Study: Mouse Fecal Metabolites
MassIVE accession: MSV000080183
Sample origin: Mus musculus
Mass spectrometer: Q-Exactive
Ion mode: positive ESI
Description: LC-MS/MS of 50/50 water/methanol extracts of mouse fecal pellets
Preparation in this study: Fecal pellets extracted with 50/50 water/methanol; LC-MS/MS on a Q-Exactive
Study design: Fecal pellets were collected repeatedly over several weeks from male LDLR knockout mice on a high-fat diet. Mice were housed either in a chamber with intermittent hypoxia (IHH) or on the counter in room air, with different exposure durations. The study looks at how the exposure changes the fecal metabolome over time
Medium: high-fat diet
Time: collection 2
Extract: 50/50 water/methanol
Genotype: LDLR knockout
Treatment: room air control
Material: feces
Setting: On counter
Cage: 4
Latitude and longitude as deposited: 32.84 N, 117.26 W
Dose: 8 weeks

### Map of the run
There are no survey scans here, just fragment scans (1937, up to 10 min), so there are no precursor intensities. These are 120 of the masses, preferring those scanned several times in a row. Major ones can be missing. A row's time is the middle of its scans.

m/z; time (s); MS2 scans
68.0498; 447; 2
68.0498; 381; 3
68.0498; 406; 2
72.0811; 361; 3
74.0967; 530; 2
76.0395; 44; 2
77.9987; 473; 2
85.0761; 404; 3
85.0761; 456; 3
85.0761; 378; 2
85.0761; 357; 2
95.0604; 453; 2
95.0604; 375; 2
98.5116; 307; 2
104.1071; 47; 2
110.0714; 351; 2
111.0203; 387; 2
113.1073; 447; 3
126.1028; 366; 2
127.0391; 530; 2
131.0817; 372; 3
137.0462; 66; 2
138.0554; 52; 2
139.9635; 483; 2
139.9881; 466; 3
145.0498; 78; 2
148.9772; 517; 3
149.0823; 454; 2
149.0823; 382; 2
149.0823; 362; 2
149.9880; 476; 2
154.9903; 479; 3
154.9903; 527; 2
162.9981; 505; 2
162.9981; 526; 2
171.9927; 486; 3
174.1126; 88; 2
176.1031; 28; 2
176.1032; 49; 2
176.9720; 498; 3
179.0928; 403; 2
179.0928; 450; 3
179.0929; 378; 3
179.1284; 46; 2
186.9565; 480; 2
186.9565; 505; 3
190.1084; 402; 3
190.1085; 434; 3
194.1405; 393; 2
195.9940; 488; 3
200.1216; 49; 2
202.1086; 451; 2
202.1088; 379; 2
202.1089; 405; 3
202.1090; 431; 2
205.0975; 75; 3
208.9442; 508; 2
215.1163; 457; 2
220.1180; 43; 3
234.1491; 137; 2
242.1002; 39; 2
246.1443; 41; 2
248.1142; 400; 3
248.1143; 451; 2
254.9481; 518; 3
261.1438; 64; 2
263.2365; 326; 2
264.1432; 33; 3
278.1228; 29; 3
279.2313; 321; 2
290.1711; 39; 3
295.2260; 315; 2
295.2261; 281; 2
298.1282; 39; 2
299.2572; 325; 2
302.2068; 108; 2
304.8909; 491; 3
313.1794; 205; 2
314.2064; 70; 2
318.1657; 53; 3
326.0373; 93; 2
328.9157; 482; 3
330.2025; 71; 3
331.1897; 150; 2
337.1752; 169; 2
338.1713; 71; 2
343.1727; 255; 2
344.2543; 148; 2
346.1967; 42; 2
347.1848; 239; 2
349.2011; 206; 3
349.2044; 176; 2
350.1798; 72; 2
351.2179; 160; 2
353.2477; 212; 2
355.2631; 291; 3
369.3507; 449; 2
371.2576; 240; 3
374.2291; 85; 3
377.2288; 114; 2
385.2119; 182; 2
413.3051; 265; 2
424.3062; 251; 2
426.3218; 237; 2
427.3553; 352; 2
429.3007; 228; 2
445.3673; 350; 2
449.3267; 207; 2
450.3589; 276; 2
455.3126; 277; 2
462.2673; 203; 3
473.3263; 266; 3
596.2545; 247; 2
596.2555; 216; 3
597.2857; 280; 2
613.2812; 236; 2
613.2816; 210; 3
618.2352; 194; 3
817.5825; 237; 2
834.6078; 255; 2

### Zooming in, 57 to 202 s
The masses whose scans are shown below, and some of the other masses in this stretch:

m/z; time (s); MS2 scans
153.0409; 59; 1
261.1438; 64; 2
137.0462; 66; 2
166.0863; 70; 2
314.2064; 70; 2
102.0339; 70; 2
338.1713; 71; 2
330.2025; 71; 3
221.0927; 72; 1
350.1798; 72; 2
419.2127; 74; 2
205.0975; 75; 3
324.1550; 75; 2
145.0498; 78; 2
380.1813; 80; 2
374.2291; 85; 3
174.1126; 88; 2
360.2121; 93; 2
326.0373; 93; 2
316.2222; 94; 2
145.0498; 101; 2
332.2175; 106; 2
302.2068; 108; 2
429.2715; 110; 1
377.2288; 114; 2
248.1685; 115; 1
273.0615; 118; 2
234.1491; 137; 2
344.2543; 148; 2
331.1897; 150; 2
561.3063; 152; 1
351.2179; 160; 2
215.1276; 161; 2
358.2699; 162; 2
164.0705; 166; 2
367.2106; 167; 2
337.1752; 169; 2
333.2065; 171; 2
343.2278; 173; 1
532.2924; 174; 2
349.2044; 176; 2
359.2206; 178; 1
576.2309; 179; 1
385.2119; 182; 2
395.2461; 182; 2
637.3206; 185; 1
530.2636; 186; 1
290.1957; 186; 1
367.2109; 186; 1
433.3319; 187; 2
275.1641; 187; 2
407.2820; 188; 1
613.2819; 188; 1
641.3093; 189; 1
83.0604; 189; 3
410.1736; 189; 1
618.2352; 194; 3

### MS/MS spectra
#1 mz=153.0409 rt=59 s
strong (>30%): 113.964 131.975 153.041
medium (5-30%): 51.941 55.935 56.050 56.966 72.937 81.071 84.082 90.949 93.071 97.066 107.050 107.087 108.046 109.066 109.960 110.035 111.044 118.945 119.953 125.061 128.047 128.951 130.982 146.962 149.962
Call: Best ion formula, uncertain: C5H5N4O2+. Much of the strong signal is not assigned to this ion.

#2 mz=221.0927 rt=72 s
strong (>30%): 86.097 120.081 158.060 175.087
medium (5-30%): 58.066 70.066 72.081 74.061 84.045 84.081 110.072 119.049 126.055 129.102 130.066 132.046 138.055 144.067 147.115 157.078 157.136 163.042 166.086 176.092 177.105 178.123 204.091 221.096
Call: The ion is C11H13N2O3+.
Assigned peaks: 175.087 = C10H11N2O+ (CH2O2 lost) | 166.086 = C9H12NO2+ (C2HNO lost) | 158.060 = C10H8NO+ (CH5NO2 lost) | 144.067 = C9H8N2+• | 138.055 = C7H8NO2+ (C4H5NO lost) | 130.066 = C9H8N+ (C2H5NO3 lost) | 126.055 = C6H8NO2+ (C5H5NO lost) | 120.081 = C8H10N+ | 119.049 = C8H7O+ | 84.081 = C5H10N+ | 84.045 = C4H6NO+ | 74.061 = C3H8NO+ | 70.066 = C4H8N+ | 58.066 = C3H8N+

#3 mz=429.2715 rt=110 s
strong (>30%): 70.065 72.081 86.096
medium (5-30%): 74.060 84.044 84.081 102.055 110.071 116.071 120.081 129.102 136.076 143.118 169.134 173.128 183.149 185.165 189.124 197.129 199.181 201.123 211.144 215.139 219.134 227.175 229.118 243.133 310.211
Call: C20H37N4O6+; most likely C20H36N4O6 as [M+H]+. No structure assigned.
Assigned peaks: 310.211 = C16H28N3O3+ | 243.133 = C11H19N2O4+ | 229.118 = C10H17N2O4+ | 227.175 = C12H23N2O2+ | 219.134 = C9H19N2O4+ | 215.139 = C10H19N2O3+ | 211.144 = C11H19N2O2+ | 201.123 = C9H17N2O3+ | 199.181 = C11H23N2O+ | 197.129 = C10H17N2O2+ | 189.124 = C8H17N2O3+ | 185.165 = C10H21N2O+ | 183.149 = C10H19N2O+ | 173.128 = C8H17N2O2+ | 169.134 = C9H17N2O+ | 143.118 = C7H15N2O+ | 136.076 = C8H10NO+ | 129.102 = C6H13N2O+ | 120.081 = C8H10N+ | 116.071 = C5H10NO2+ | 110.071 = C5H8N3+ | 102.055 = C4H8NO2+ | 86.096 = C5H12N+ | 84.081 = C5H10N+ | 84.044 = C4H6NO+ | 74.060 = C3H8NO+ | 72.081 = C4H10N+ | 70.065 = C4H8N+

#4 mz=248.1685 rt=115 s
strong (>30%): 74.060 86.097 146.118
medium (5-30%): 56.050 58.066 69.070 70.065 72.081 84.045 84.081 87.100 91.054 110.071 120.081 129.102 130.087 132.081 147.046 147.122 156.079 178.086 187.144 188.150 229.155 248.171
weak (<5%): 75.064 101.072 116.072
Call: Tentative formulas, best first: C12H26NO2S+ 0.49. By mass alone: 86.097 C5H12N+, 84.081 C5H10N+, 74.060 C3H8NO+, 72.081 C4H10N+, 70.065 C4H8N+, 69.070 C5H9+, 58.066 C3H8N+, 56.050 C3H6N+. Often a marker: 86.097 (leucine or isoleucine immonium), 84.081 (lysine or pipecolate immonium), 70.065 (proline immonium); isomers are possible.

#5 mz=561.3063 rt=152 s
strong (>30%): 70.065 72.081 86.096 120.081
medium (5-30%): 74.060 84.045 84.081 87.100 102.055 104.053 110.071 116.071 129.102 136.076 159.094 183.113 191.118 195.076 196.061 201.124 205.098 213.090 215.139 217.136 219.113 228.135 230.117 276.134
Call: C27H41N6O7+; most likely C27H40N6O7 as [M+H]+. No structure assigned. Class: Polypeptides.
Assigned peaks: 276.134 = C14H18N3O3+ | 230.117 = C14H16NO2+ | 228.135 = C10H18N3O3+ | 219.113 = C12H15N2O2+ | 215.139 = C10H19N2O3+ | 213.090 = C14H13O2+ | 205.098 = C11H13N2O2+ | 201.124 = C9H17N2O3+ | 195.076 = C9H11N2O3+ | 191.118 = C11H15N2O+ | 183.113 = C9H15N2O2+ | 136.076 = C8H10NO+ | 129.102 = C6H13N2O+ | 120.081 = C8H10N+ | 116.071 = C5H10NO2+ | 110.071 = C5H8N3+ | 102.055 = C4H8NO2+ | 86.096 = C5H12N+ | 84.081 = C5H10N+ | 84.045 = C4H6NO+ | 74.060 = C3H8NO+ | 72.081 = C4H10N+ | 70.065 = C4H8N+

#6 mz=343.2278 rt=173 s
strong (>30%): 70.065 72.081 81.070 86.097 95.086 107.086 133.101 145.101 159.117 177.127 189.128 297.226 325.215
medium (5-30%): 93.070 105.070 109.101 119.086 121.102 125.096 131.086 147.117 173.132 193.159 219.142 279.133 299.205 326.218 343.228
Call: By mass alone: 173.132 C13H17+, 159.117 C12H15+, 147.117 C11H15+, 145.101 C11H13+, 133.101 C10H13+, 131.086 C10H11+, 121.102 C9H13+, 119.086 C9H11+, 109.101 C8H13+, 107.086 C8H11+, 105.070 C8H9+, 95.086 C7H11+, 93.070 C7H9+, 86.097 C5H12N+, 81.070 C6H9+, 72.081 C4H10N+, 70.065 C4H8N+. Often a marker: 86.097 (leucine or isoleucine immonium), 70.065 (proline immonium); isomers are possible.

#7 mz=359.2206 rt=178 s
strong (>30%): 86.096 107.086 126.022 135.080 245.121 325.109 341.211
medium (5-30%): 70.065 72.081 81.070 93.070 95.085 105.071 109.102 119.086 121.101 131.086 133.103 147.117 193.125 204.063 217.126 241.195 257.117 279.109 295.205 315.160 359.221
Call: Precursor loses H2O to 341.211, CH2O2 + H2O to 295.205. By mass alone: 147.117 C11H15+, 131.086 C10H11+, 121.101 C9H13+, 119.086 C9H11+, 109.102 C8H13+, 107.086 C8H11+, 105.071 C8H9+, 95.085 C7H11+, 93.070 C7H9+, 86.096 C5H12N+, 81.070 C6H9+, 72.081 C4H10N+, 70.065 C4H8N+. Often a marker: 86.096 (leucine or isoleucine immonium), 70.065 (proline immonium); isomers are possible.

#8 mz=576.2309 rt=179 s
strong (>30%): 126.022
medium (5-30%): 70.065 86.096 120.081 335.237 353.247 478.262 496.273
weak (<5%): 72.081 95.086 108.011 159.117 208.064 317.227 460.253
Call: Best ion formula, uncertain: C26H42NO9S2+. Class: Steroids and steroid derivatives. A better scan would help confirm this.
Assigned peaks: 496.273 = C26H42NO6S+ (SO3 lost) | 478.262 = C26H40NO5S+ (H2O4S lost) | 353.247 = C24H33O2+ | 335.237 = C24H31O+ | 126.022 = C2H8NO3S+ | 120.081 = C8H10N+ | 86.096 = C5H12N+ | 72.081 = C4H10N+ | 70.065 = C4H8N+

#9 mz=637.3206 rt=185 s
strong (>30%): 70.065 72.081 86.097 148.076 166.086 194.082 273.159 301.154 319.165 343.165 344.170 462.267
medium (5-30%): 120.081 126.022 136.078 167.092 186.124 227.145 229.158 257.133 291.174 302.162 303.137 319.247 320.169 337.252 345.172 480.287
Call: Best ion formula, uncertain: C34H45N4O8+.
Assigned peaks: 344.170 = C16H26NO7+ | 343.165 = C19H23N2O4+ | 337.252 = C24H33O+ | 319.165 = C17H23N2O4+ | 302.162 = C17H22N2O3+• | 301.154 = C17H21N2O3+ | 291.174 = C21H23O+ | 273.159 = C16H21N2O2+ | 229.158 = C16H21O+ | 194.082 = C10H12NO3+ | 186.124 = C8H16N3O2+ | 166.086 = C9H12NO2+ | 148.076 = C9H10NO+ | 120.081 = C8H10N+ | 86.097 = C5H12N+ | 72.081 = C4H10N+ | 70.065 = C4H8N+

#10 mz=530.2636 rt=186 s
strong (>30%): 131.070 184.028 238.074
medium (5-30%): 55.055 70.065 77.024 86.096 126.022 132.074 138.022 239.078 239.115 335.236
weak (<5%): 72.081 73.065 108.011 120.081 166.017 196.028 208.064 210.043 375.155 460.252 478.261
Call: By mass alone: 86.096 C5H12N+, 77.024 C2H5O3+, 70.065 C4H8N+, 55.055 C4H7+.

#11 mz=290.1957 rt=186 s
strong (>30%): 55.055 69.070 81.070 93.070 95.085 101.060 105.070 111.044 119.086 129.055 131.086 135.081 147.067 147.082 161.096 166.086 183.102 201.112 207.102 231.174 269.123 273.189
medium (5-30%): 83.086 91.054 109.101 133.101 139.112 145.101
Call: The ion is C14H28NO5+.
Assigned peaks: 201.112 = C10H17O4+ (C4H11NO lost) | 161.096 = C11H13O+ | 145.101 = C11H13+ | 139.112 = C9H15O+ | 135.081 = C9H11O+ | 133.101 = C10H13+ | 131.086 = C10H11+ | 129.055 = C6H9O3+ | 119.086 = C9H11+ | 111.044 = C6H7O2+ | 109.101 = C8H13+ | 105.070 = C8H9+ | 101.060 = C5H9O2+ | 95.085 = C7H11+ | 93.070 = C7H9+ | 91.054 = C7H7+ | 83.086 = C6H11+ | 81.070 = C6H9+ | 69.070 = C5H9+ | 55.055 = C4H7+

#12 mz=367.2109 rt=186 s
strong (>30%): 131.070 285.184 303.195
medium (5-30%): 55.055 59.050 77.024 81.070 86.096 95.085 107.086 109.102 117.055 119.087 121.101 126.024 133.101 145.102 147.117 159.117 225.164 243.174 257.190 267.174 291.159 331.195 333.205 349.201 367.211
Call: Precursor loses H2O to 349.201, CH2O2 + H2O to 303.195. By mass alone: 159.117 C12H15+, 147.117 C11H15+, 145.102 C11H13+, 133.101 C10H13+, 121.101 C9H13+, 117.055 C5H9O3+, 109.102 C8H13+, 107.086 C8H11+, 95.085 C7H11+, 86.096 C5H12N+, 81.070 C6H9+, 77.024 C2H5O3+, 59.050 C3H7O+, 55.055 C4H7+.

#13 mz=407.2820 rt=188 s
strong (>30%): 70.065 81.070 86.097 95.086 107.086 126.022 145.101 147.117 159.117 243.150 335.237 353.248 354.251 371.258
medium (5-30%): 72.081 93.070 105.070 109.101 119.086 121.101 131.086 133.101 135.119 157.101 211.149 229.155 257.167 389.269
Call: By mass alone: 159.117 C12H15+, 157.101 C12H13+, 147.117 C11H15+, 145.101 C11H13+, 133.101 C10H13+, 131.086 C10H11+, 121.101 C9H13+, 119.086 C9H11+, 109.101 C8H13+, 107.086 C8H11+, 105.070 C8H9+, 95.086 C7H11+, 93.070 C7H9+, 86.097 C5H12N+, 81.070 C6H9+, 72.081 C4H10N+, 70.065 C4H8N+. Often a marker: 86.097 (leucine or isoleucine immonium), 70.065 (proline immonium); isomers are possible.

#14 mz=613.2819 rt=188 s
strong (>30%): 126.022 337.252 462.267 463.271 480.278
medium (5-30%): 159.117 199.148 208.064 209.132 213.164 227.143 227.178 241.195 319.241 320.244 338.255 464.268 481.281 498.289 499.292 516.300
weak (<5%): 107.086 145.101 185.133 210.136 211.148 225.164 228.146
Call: Tentatively 3-Sulfocholyltaurine, CC(CCC(=O)NCCS(=O)(=O)O)C1CCC2C3C(O)CC4CC(OS(=O)(=O)O)CCC4(C)C3CC(O)C12C or a related isomer (C26H45NO10S2, [M+NH4]+). Class: Steroids and steroid derivatives.
Ranked candidates for C26H45NO10S2 [M+NH4]+: 3-Sulfocholyltaurine, CC(CCC(=O)NCCS(=O)(=O)O)C1CCC2C3C(O)CC4CC(OS(=O)(=O)O)CCC4(C)C3CC(O)C12C 0.28 | CC(CCC(=O)NCCS(=O)(=O)O)C1CCC2C3C(OS(=O)(=O)O)CC4CC(O)CCC4(C)C3CC(O)C12C 0.14 | CC(CCC(=O)NCCS(=O)(=O)O)C1CCC2C3C(O)CC4CC(O)CCC4(C)C3CC(OS(=O)(=O)O)C12C (in silico) 0.03 | something else 0.55
Assigned peaks: 516.300 = C26H46NO7S+ (H3NO3S lost) | 498.289 = C23H48NO6S2+ | 464.268 = C22H42NO7S+ | 462.267 = C22H40NO9+ | 241.195 = C18H25+ | 227.178 = C17H23+ | 227.143 = C16H19O+ | 213.164 = C16H21+ | 211.148 = C16H19+ | 208.064 = C7H14NO4S+ | 199.148 = C15H19+ | 159.117 = C12H15+ | 126.022 = C2H8NO3S+

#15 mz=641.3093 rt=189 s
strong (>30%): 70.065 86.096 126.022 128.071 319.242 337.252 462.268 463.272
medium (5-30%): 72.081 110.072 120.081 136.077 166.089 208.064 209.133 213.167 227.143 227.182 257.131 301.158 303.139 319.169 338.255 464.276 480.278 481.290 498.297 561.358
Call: By mass alone: 120.081 C8H10N+, 86.096 C5H12N+, 72.081 C4H10N+, 70.065 C4H8N+. Often a marker: 120.081 (phenylalanine immonium), 86.096 (leucine or isoleucine immonium), 70.065 (proline immonium); isomers are possible.

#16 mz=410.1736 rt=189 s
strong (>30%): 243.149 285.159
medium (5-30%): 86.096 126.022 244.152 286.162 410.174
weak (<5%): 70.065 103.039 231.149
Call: Best ion formula, uncertain: C19H28N3O5S+.
Assigned peaks: 410.174 = C19H28N3O5S+ (precursor) | 285.159 = C17H21N2O2+ | 243.149 = C15H19N2O+ | 231.149 = C14H19N2O+ | 126.022 = C2H8NO3S+ | 86.096 = C5H12N+

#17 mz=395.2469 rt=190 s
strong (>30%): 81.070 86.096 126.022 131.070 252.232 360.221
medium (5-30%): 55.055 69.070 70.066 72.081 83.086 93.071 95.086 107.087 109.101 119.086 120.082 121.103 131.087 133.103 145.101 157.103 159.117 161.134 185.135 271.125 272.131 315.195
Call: By mass alone: 159.117 C12H15+, 145.101 C11H13+, 119.086 C9H11+, 109.101 C8H13+, 95.086 C7H11+, 93.071 C7H9+, 86.096 C5H12N+, 83.086 C6H11+, 81.070 C6H9+, 72.081 C4H10N+, 70.066 C4H8N+, 69.070 C5H9+, 55.055 C4H7+. Often a marker: 86.096 (leucine or isoleucine immonium), 70.066 (proline immonium); isomers are possible.

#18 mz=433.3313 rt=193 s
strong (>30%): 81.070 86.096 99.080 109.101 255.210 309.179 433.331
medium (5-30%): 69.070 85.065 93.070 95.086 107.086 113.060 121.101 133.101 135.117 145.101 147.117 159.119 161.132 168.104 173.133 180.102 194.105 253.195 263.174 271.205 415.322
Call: Precursor loses H2O to 415.322. By mass alone: 173.133 C13H17+, 161.132 C12H17+, 147.117 C11H15+, 145.101 C11H13+, 135.117 C10H15+, 133.101 C10H13+, 121.101 C9H13+, 109.101 C8H13+, 107.086 C8H11+, 95.086 C7H11+, 93.070 C7H9+, 86.096 C5H12N+, 81.070 C6H9+, 69.070 C5H9+. Often a marker: 86.096 (leucine or isoleucine immonium); isomers are possible.

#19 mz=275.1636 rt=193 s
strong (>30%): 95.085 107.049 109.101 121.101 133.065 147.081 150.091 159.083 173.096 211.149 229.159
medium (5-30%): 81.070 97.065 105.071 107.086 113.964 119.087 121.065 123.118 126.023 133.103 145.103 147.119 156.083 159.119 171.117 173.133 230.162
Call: Precursor loses CH2O2 to 229.159, CH2O2 + H2O to 211.149. By mass alone: 173.133 C13H17+, 171.117 C13H15+, 121.101 C9H13+, 109.101 C8H13+, 107.086 C8H11+, 105.071 C8H9+, 95.085 C7H11+, 81.070 C6H9+.

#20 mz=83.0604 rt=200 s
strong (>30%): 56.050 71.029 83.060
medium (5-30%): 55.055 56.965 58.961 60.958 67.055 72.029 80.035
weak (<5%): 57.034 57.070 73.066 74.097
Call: The ion is C4H7N2+. A better scan would help confirm this.

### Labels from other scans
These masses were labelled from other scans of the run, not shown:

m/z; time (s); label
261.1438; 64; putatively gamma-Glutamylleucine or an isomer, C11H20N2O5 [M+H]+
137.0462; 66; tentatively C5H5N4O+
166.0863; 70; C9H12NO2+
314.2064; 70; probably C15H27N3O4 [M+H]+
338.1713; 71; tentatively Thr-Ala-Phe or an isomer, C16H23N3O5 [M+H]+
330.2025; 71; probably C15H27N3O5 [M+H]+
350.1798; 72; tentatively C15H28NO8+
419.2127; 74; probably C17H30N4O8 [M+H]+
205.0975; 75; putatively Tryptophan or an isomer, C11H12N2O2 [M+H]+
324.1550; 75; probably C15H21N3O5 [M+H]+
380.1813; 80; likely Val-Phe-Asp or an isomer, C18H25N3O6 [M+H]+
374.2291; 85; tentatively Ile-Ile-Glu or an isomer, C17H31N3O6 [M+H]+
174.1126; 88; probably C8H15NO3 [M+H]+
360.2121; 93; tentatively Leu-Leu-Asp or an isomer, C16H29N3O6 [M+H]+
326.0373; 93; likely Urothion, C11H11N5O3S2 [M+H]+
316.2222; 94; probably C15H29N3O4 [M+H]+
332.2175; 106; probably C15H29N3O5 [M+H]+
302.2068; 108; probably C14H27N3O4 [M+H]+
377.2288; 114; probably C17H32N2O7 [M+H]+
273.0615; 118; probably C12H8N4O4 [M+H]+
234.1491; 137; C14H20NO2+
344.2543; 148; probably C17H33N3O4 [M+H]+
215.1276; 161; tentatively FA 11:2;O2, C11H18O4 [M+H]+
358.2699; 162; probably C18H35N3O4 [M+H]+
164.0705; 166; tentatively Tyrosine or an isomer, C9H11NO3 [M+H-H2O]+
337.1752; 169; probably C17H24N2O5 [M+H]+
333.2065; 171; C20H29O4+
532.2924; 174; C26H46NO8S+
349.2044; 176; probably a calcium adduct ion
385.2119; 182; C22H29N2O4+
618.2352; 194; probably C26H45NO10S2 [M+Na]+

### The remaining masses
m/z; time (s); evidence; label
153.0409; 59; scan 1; tentatively C5H5N4O2+ (the spectrum may be mixed)
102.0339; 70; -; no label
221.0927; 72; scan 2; C11H13N2O3+
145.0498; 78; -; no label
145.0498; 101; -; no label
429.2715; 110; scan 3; probably C20H36N4O6 [M+H]+
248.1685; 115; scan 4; no label
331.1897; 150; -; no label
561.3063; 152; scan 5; probably C27H40N6O7 [M+H]+
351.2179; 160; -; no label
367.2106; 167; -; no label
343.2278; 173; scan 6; no label
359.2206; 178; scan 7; no label
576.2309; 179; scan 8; tentatively C26H42NO9S2+
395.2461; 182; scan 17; no label
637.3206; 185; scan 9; tentatively C34H45N4O8+
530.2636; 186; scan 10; no label
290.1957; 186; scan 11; C14H28NO5+
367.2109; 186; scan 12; no label
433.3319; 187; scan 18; no label
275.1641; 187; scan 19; no label
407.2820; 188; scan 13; no label
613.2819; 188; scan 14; tentatively 3-Sulfocholyltaurine or an isomer, C26H45NO10S2 [M+NH4]+
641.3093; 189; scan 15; no label
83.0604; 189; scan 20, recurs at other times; probably C4H7N2+ (perhaps background, or a peak's tail)
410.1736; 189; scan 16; tentatively C19H28N3O5S+